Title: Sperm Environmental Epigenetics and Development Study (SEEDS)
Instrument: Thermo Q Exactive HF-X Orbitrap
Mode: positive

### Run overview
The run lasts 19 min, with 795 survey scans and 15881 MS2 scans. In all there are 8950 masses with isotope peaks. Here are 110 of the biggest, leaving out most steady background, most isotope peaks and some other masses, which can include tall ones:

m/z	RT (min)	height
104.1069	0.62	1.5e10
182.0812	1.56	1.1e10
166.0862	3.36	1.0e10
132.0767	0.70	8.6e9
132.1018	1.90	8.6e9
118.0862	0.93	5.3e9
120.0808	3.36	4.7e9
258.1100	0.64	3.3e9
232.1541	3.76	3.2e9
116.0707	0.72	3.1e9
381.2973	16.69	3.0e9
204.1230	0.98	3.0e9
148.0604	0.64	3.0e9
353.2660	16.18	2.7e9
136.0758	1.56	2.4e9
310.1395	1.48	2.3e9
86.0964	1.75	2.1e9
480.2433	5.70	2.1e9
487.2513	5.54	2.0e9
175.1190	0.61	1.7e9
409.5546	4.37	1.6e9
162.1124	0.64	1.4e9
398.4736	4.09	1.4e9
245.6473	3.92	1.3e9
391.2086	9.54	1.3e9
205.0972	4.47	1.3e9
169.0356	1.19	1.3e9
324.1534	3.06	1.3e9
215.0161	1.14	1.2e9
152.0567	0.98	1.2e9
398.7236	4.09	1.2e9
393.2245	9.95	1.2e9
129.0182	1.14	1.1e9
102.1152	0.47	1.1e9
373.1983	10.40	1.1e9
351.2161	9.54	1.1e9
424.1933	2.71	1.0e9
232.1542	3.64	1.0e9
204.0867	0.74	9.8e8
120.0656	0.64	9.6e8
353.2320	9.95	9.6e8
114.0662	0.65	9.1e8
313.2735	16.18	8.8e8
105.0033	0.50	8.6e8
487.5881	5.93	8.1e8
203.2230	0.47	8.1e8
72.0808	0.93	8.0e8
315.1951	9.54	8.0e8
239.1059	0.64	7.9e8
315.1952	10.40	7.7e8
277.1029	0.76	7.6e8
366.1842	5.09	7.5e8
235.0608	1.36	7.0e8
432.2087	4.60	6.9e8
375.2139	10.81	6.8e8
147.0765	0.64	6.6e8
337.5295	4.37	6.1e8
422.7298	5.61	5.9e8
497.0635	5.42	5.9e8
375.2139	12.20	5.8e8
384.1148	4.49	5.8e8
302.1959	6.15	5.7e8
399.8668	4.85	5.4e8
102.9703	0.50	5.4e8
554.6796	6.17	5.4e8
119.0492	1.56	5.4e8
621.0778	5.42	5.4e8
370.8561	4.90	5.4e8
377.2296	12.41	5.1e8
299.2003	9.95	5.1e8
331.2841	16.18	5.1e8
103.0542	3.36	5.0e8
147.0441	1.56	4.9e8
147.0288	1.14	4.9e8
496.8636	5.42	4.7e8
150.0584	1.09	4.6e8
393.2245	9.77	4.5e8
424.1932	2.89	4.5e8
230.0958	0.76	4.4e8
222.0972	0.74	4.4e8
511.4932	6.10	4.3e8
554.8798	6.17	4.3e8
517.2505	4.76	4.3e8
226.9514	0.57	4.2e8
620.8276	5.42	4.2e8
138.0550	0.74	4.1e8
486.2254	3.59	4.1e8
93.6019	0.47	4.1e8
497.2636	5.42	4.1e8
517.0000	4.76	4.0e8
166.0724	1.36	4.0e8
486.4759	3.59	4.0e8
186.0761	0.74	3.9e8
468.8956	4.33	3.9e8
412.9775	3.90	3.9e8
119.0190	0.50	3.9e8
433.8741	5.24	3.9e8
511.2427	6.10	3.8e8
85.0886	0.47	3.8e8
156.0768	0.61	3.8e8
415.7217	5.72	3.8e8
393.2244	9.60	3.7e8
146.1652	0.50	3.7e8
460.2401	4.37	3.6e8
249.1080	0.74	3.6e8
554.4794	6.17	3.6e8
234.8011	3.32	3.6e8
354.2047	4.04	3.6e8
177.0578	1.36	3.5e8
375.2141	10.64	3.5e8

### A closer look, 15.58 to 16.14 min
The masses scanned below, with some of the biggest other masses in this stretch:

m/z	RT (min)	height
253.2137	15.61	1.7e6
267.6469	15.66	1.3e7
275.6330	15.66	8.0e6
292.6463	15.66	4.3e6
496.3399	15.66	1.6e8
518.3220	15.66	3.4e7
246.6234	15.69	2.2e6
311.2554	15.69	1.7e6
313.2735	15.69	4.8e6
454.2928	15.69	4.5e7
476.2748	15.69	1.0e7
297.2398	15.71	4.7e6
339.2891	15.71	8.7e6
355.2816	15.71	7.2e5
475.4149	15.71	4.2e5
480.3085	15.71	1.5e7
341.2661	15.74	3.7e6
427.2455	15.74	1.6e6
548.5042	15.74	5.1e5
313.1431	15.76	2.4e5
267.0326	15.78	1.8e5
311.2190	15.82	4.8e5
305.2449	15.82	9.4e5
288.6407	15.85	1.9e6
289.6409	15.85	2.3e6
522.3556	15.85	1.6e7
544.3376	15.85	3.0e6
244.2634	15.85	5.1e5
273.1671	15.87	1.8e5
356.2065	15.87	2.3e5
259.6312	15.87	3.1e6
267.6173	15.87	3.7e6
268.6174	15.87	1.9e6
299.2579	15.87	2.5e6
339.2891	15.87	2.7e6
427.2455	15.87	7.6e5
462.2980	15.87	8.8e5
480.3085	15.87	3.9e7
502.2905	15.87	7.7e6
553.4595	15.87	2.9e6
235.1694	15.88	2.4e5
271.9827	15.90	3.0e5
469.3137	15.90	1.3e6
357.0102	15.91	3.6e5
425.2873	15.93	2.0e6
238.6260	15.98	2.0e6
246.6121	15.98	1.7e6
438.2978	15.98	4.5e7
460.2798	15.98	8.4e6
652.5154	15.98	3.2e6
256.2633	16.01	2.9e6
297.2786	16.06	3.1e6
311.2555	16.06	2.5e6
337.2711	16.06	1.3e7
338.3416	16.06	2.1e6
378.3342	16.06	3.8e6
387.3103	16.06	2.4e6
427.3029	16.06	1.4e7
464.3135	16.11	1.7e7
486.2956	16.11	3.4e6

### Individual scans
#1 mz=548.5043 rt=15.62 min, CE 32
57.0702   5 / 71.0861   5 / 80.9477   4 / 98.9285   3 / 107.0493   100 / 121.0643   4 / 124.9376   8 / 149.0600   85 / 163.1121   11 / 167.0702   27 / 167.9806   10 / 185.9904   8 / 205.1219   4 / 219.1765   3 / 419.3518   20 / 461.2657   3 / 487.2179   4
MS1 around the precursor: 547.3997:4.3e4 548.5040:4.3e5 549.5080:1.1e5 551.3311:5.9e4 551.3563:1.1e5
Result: [M+NH4]+ of C35H62O3; probably Irganox 1076, CCCCCCCCCCCCCCCCCCOC(=O)CCc1cc(C(C)(C)C)c(O)c(C(C)(C)C)c1 or a near isomer. Likely class: Fatty Acyls.
Peaks: 57.0702: C4H9+ | 71.0861: C5H11+ | 107.0493: C7H7O+ | 121.0643: C8H9O+ | 149.0600: C9H9O2+ | 163.1121: C11H15O+ | 167.0702: C9H11O3+ | 205.1219: C13H17O2+ | 419.3518: C27H47O3+

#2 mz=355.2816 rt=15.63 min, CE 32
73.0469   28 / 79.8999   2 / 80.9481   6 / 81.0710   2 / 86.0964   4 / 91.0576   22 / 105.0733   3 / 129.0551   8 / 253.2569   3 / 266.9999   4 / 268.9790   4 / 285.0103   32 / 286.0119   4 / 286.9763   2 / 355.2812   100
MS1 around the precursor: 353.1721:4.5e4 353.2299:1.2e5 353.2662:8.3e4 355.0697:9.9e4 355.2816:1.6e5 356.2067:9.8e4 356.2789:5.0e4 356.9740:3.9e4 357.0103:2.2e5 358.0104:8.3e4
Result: Likely siloxane background ion.

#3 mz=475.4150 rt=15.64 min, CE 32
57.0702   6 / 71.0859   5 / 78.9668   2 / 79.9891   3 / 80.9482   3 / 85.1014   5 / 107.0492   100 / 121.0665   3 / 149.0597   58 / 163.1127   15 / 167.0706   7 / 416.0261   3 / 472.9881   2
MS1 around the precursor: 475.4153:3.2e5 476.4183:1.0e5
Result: [M+H]+ of C31H54O3; probably octadecyl 3-(3-tert-butyl-4-hydroxyphenyl)propanoate, CCCCCCCCCCCCCCCCCCOC(=O)CCc1ccc(O)c(C(C)(C)C)c1 or a near isomer.
Peaks: 57.0702: C4H9+ | 71.0859: C5H11+ | 85.1014: C6H13+ | 107.0492: C7H7O+ | 149.0597: C9H9O2+ | 163.1127: C11H15O+ | 167.0706: C9H11O3+

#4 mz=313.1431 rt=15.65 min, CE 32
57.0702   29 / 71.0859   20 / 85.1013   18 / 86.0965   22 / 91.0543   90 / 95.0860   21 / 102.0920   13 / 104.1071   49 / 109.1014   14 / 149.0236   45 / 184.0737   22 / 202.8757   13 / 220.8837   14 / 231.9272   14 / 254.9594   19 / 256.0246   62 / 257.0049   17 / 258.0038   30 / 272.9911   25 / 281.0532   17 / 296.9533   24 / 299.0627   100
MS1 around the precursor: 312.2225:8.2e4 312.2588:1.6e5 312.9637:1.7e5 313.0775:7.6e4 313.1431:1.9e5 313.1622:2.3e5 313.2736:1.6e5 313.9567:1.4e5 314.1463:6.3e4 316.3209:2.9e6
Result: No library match. No confident formula. By mass alone: 109.1014 C8H13+, 104.1071 C5H14NO+, 102.0920 C5H12NO+, 95.0860 C7H11+, 91.0543 C7H7+, 86.0965 C5H12N+, 85.1013 C6H13+, 71.0859 C5H11+, 57.0702 C4H9+. The spectrum may be mixed.

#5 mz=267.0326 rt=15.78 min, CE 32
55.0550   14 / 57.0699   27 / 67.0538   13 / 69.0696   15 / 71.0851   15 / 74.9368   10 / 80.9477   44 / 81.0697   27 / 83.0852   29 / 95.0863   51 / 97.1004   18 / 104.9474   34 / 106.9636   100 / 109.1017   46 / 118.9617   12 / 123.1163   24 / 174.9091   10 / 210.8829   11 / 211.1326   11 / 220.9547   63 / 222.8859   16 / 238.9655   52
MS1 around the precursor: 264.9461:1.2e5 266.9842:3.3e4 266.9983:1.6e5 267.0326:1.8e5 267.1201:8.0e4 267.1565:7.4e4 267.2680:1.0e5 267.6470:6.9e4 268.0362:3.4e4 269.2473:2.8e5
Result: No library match. No confident formula. By mass alone: 81.0697 C6H9+, 67.0538 C5H7+, 57.0699 C4H9+. The spectrum may be mixed.

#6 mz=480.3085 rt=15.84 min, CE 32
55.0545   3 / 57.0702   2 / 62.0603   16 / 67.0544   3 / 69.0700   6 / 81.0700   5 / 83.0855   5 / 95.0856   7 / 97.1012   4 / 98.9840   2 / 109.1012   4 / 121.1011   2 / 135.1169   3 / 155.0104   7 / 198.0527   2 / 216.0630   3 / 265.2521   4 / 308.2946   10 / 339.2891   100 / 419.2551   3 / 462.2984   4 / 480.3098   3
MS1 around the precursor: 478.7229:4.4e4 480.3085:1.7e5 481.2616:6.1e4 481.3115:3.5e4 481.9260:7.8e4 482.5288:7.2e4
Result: LPE 18:1, C23H46NO7P, [M+H]+; lysophosphatidylethanolamine by its class-specific fragments.
Peaks: 62.0603: C2H8NO+ | 69.0700: C5H9+ | 81.0700: C6H9+ | 83.0855: C6H11+ | 95.0856: C7H11+ | 97.1012: C7H13+ | 155.0104: C3H8O5P+ | 265.2521: C18H33O+ | 308.2946: C20H38NO+ | 339.2891: C21H39O3+ | 462.2984: C23H45NO6P+ | 480.3098: C23H47NO7P+ precursor

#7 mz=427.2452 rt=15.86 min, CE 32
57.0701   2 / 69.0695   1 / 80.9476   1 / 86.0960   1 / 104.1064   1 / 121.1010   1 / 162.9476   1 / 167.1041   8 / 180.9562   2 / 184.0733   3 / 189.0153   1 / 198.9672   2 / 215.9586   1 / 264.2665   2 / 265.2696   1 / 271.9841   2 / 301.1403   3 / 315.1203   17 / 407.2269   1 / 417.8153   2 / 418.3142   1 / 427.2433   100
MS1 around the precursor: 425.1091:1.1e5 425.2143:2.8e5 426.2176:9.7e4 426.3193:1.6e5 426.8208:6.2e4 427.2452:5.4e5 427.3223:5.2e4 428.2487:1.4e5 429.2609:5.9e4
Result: C24H36NaO5+; most likely C24H36O5 as [M+Na]+. No structure assigned. Likely class: Benzene and substituted derivatives. A better scan would help confirm this.
Candidates for C24H36O5 [M+Na]+, with the chance of each: 0.09 2-O-octanoyl 1-O-octyl benzene-1,2-dicarboxylate, CCCCCCCCOC(=O)c1ccccc1C(=O)OC(=O)CCCCCCC | 0.05 CCCCC(CC)COC(=O)c1ccccc1C(=O)OCC(CC)CCC(C)=O (in silico) | 0.86 not listed
Peaks: 57.0701: C4H9+ | 69.0695: C5H9+ | 121.1010: C9H13+ | 167.1041: C8H16NaO2+ | 189.0153: C8H6NaO4+ | 301.1403: C16H22NaO4+ | 315.1203: C16H20NaO5+ | 427.2433: C24H36NaO5+ precursor

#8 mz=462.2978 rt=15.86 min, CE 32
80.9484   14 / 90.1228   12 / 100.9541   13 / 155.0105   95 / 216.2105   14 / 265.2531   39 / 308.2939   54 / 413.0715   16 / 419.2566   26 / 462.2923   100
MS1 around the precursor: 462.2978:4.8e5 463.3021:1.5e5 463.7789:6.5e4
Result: Appears at about the same time as scan 6, and the two masses fit one molecule, C23H46NO7P, as [M+H]+ there and [M+H-H2O]+ here. Going by this scan only: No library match. Candidate ion formulas, none certain: C23H45NO6P+ 0.66. Top candidate: [M+H]+ of C23H44NO6P. Assuming C23H45NO6P+: fragments: 419.2566 C21H40O6P+, 308.2939 C20H38NO+, 265.2531 C18H33O+, 155.0105 C3H8O5P+.

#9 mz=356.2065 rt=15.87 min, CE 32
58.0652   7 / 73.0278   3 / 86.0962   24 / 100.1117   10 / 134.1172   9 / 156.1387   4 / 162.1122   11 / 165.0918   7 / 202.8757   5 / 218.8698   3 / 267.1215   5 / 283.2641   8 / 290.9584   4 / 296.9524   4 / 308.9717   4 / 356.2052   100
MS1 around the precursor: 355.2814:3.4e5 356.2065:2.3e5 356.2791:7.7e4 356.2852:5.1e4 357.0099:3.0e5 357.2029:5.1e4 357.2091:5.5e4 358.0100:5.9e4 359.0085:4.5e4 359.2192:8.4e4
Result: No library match. Candidate ion formulas, none certain: C18H30NO6+ 0.70. Assuming C18H30NO6+: assigned ions: 165.0918 C10H13O2+, 162.1122 C7H16NO3+, 156.1387 C9H18NO+, 134.1172 C6H16NO2+, 100.1117 C6H14N+, 86.0962 C5H12N+, 73.0278 C3H5O2+, 58.0652 C3H8N+.

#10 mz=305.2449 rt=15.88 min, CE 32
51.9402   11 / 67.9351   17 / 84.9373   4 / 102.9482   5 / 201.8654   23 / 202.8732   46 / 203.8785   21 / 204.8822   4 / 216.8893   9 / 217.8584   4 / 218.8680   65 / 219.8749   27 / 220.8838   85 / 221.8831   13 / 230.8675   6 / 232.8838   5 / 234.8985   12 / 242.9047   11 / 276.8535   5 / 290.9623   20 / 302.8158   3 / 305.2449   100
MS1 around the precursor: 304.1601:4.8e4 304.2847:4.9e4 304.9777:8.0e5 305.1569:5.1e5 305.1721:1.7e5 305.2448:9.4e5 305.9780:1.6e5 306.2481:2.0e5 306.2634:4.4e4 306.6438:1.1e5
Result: Ion formula C18H34NaO2+; adduct and structure open. Another ion of the same compound would help confirm this. Some main peaks are unassigned, so the spectrum may be mixed. The spectrum may be mixed.

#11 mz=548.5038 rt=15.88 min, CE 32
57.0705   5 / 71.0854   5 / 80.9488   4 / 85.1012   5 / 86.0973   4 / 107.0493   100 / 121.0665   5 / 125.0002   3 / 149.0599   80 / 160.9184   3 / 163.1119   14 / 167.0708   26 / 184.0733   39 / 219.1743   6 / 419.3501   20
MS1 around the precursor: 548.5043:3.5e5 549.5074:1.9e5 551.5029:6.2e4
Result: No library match. No confident formula. By mass alone: 167.0708 C9H11O3+, 163.1119 C11H15O+, 107.0493 C7H7O+, 71.0854 C5H11+.

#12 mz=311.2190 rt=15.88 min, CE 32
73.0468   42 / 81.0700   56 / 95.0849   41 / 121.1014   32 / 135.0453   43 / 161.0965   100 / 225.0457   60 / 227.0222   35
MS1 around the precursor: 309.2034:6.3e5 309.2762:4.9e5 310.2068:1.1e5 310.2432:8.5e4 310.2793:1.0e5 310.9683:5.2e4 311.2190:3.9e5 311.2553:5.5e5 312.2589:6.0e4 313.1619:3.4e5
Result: Likely siloxane background ion. A better scan would help confirm this. The spectrum may be mixed.

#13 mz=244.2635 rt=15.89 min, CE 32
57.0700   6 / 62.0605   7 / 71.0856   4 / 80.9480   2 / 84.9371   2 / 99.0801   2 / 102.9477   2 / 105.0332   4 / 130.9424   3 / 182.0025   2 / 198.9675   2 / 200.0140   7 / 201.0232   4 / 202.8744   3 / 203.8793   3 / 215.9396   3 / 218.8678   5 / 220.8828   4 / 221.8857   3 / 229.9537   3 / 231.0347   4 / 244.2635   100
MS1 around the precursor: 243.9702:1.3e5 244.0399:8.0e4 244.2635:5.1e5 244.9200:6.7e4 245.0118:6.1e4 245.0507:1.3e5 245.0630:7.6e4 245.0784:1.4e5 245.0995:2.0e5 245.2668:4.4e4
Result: C15H34NO+; most likely C15H33NO as [M+H]+. No structure assigned.

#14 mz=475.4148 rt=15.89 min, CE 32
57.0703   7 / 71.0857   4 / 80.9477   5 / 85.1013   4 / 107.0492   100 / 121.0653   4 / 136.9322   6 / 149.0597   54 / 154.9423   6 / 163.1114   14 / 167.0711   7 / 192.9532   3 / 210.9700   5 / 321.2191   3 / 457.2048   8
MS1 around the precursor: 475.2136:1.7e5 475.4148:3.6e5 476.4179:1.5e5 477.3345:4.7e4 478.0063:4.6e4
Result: [M+H]+ of C31H54O3; probably octadecyl 3-(3-tert-butyl-4-hydroxyphenyl)propanoate, CCCCCCCCCCCCCCCCCCOC(=O)CCc1ccc(O)c(C(C)(C)C)c1 or a near isomer. Likely class: Fatty Acyls.
Peaks: 57.0703: C4H9+ | 107.0492: C7H7O+ | 149.0597: C9H9O2+ | 163.1114: C11H15O+ | 167.0711: C9H11O3+

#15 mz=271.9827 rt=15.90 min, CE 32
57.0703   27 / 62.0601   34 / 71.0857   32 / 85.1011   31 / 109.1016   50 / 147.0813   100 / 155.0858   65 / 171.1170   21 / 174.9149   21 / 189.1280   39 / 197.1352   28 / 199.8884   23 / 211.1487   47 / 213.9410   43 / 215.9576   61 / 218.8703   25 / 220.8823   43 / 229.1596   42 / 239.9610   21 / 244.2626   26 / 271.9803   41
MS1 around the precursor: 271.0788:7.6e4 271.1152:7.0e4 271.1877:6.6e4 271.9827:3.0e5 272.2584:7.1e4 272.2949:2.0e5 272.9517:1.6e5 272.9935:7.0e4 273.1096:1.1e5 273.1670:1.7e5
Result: Likely inorganic or metal-containing ion. A better scan would help confirm this.

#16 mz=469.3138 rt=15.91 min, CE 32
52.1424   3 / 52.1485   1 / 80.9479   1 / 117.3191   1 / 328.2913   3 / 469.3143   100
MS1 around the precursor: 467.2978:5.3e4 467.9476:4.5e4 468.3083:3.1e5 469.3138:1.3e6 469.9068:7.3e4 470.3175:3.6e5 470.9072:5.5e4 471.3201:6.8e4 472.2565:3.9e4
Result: Best ion formula, uncertain: C22H47NO7P+. The selected precursor is its M+1 isotope peak.

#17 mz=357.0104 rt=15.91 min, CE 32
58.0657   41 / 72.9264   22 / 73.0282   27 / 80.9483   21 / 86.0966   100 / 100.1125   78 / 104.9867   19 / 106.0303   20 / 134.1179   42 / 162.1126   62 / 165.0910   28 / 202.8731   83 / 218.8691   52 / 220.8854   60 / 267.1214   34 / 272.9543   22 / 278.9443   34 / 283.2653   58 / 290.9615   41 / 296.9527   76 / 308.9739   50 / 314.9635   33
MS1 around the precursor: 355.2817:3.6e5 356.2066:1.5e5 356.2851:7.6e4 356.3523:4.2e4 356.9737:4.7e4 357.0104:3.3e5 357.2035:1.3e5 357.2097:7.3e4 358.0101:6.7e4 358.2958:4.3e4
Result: Likely inorganic or metal-containing ion. The spectrum may be mixed.

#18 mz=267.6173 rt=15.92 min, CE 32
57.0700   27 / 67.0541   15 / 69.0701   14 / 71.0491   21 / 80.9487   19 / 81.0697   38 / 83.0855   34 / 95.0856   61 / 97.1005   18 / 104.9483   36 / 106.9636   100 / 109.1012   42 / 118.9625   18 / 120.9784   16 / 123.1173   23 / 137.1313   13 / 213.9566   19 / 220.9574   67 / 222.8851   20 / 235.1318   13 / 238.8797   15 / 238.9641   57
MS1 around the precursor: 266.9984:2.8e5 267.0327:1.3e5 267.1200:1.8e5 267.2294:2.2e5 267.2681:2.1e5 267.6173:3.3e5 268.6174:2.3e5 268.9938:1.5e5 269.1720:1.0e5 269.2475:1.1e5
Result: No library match. No confident formula. By mass alone: 67.0541 C5H7+, 57.0700 C4H9+. The spectrum may be mixed.

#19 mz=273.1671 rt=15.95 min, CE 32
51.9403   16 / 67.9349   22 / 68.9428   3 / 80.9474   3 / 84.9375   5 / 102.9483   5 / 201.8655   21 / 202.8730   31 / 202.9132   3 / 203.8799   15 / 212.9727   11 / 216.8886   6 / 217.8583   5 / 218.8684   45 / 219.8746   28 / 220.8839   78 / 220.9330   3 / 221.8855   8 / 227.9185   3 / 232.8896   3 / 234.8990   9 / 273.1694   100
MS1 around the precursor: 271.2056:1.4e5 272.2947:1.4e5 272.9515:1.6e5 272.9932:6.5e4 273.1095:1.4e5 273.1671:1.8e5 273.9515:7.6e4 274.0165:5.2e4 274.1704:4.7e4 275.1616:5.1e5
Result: Likely inorganic or metal-containing ion. The spectrum may be mixed.

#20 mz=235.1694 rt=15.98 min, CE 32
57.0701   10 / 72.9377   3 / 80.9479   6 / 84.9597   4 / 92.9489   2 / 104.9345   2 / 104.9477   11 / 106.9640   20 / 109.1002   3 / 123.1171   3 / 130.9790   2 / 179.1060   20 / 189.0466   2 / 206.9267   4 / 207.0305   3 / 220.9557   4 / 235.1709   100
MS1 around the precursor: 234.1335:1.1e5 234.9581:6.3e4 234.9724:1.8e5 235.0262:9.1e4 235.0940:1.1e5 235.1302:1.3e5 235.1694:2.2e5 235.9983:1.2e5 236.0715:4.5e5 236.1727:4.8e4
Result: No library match. No confident formula. Mass differences fit C4H8 to 179.1060. By mass alone: 123.1171 C9H15+, 57.0701 C4H9+. The spectrum may be mixed.

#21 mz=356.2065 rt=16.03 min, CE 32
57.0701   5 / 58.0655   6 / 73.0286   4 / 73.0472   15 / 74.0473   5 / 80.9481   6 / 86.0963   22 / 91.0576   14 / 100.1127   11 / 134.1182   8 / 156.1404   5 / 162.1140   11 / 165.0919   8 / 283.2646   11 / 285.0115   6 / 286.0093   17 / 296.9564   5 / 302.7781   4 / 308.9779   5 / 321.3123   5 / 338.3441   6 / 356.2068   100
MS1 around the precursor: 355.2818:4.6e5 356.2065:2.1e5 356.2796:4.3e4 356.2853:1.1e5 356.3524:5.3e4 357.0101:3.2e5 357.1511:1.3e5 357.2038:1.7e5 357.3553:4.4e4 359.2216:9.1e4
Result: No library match. No confident formula. By mass alone: 134.1182 C6H16NO2+, 100.1127 C6H14N+, 86.0963 C5H12N+, 73.0286 C3H5O2+, 58.0655 C3H8N+, 57.0701 C4H9+. The spectrum may be mixed.

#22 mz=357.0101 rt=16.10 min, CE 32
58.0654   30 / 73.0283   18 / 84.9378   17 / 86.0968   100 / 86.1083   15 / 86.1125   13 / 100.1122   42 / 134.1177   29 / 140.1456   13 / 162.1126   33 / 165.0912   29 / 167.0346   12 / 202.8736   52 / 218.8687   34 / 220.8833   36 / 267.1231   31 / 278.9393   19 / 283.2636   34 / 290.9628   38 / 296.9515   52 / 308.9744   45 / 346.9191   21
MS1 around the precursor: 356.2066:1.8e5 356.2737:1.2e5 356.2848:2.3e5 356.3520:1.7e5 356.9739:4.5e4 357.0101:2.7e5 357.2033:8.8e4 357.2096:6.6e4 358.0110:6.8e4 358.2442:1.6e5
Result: Likely inorganic or metal-containing ion. The spectrum may be mixed.

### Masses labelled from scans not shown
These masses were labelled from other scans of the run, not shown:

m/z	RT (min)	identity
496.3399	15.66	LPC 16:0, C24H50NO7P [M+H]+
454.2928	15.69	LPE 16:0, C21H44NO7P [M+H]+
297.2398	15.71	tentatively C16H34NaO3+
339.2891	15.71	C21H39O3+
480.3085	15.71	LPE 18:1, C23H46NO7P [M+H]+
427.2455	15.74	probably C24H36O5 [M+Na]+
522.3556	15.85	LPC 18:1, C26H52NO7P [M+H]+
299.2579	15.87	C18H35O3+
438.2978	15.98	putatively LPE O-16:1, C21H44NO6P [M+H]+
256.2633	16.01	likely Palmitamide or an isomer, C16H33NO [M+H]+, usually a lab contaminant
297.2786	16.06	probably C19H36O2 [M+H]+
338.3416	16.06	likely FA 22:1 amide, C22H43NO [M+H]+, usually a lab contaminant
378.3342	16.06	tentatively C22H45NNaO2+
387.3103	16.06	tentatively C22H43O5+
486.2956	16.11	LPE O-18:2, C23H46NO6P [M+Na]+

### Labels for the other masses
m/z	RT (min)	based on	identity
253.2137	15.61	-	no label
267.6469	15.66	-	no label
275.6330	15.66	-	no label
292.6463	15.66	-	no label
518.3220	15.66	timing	probably [M+Na]+ of the molecule that gives 496.3399 (LPC 16:0)
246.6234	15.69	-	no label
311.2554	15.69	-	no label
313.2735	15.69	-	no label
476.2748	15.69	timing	probably [M+Na]+ of the molecule that gives 454.2928 (LPE 16:0)
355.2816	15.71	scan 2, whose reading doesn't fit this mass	no label
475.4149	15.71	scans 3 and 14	likely octadecyl 3-(3-tert-butyl-4-hydroxyphenyl)propanoate or an isomer, C31H54O3 [M+H]+, usually a lab contaminant
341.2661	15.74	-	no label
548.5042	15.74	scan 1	likely Irganox 1076 or an isomer, C35H62O3 [M+NH4]+, usually a lab contaminant
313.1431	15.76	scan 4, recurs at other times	no label (perhaps background, or a peak's tail)
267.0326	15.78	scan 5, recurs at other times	no label (perhaps background, or a peak's tail)
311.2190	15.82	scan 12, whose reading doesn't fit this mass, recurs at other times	no label (perhaps background, or a peak's tail)
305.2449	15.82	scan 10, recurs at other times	probably C18H34NaO2+ (the spectrum may be mixed) (perhaps background, or a peak's tail)
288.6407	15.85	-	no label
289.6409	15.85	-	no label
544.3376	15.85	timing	probably [M+Na]+ of the molecule that gives 522.3556 (LPC 18:1)
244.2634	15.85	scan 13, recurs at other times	probably C15H33NO [M+H]+ (perhaps background, or a peak's tail)
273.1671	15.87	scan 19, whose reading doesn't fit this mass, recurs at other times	no label (perhaps background, or a peak's tail)
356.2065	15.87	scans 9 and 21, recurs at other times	no label (perhaps background, or a peak's tail)
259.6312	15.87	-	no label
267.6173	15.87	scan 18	no label
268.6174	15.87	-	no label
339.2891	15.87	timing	probably an in-source fragment of the molecule that gives 480.3085 (LPE 18:1)
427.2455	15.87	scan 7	probably C24H36O5 [M+Na]+
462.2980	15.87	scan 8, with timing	probably [M+H-H2O]+ of the molecule that gives 480.3085 (LPE 18:1)
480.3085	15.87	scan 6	LPE 18:1, C23H46NO7P [M+H]+
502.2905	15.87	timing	probably [M+Na]+ of the molecule that gives 480.3085 (LPE 18:1)
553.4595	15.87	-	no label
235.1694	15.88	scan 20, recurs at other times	no label (perhaps background, or a peak's tail)
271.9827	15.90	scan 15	probably an inorganic or metal-containing ion
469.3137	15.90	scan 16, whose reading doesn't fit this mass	no label
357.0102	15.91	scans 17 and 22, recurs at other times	probably an inorganic or metal-containing ion (perhaps background, or a peak's tail)
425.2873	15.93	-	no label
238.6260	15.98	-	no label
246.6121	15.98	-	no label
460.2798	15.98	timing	probably [M+Na]+ of the molecule that gives 438.2978 (putatively LPE O-16:1)
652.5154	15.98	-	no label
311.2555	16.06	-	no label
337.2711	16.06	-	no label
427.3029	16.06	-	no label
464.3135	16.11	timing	probably [M+H]+ of the molecule that gives 486.2956 (LPE O-18:2)

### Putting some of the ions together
- At 15.66 min, 2 masses probably come from one molecule, LPC 16:0 (C24H50NO7P): 496.3399 [M+H]+ and 518.3220 [M+Na]+.
- At 15.69 min, 2 masses probably come from one molecule, LPE 16:0 (C21H44NO7P): 454.2928 [M+H]+ and 476.2748 [M+Na]+.
- At 15.85 min, 2 masses probably come from one molecule, LPC 18:1 (C26H52NO7P): 522.3556 [M+H]+ and 544.3376 [M+Na]+.
- At 15.87 min, 4 masses probably come from one molecule, LPE 18:1 (C23H46NO7P): 480.3085 [M+H]+, 502.2905 [M+Na]+, 462.2980 [M+H-H2O]+ and 339.2891 fragment.
- At 15.98 min, 2 masses probably come from one molecule, putatively LPE O-16:1 (C21H44NO6P): 438.2978 [M+H]+ and 460.2798 [M+Na]+.
- At 16.11 min, 2 masses probably come from one molecule, LPE O-18:2 (C23H46NO6P): 486.2956 [M+Na]+ and 464.3135 [M+H]+.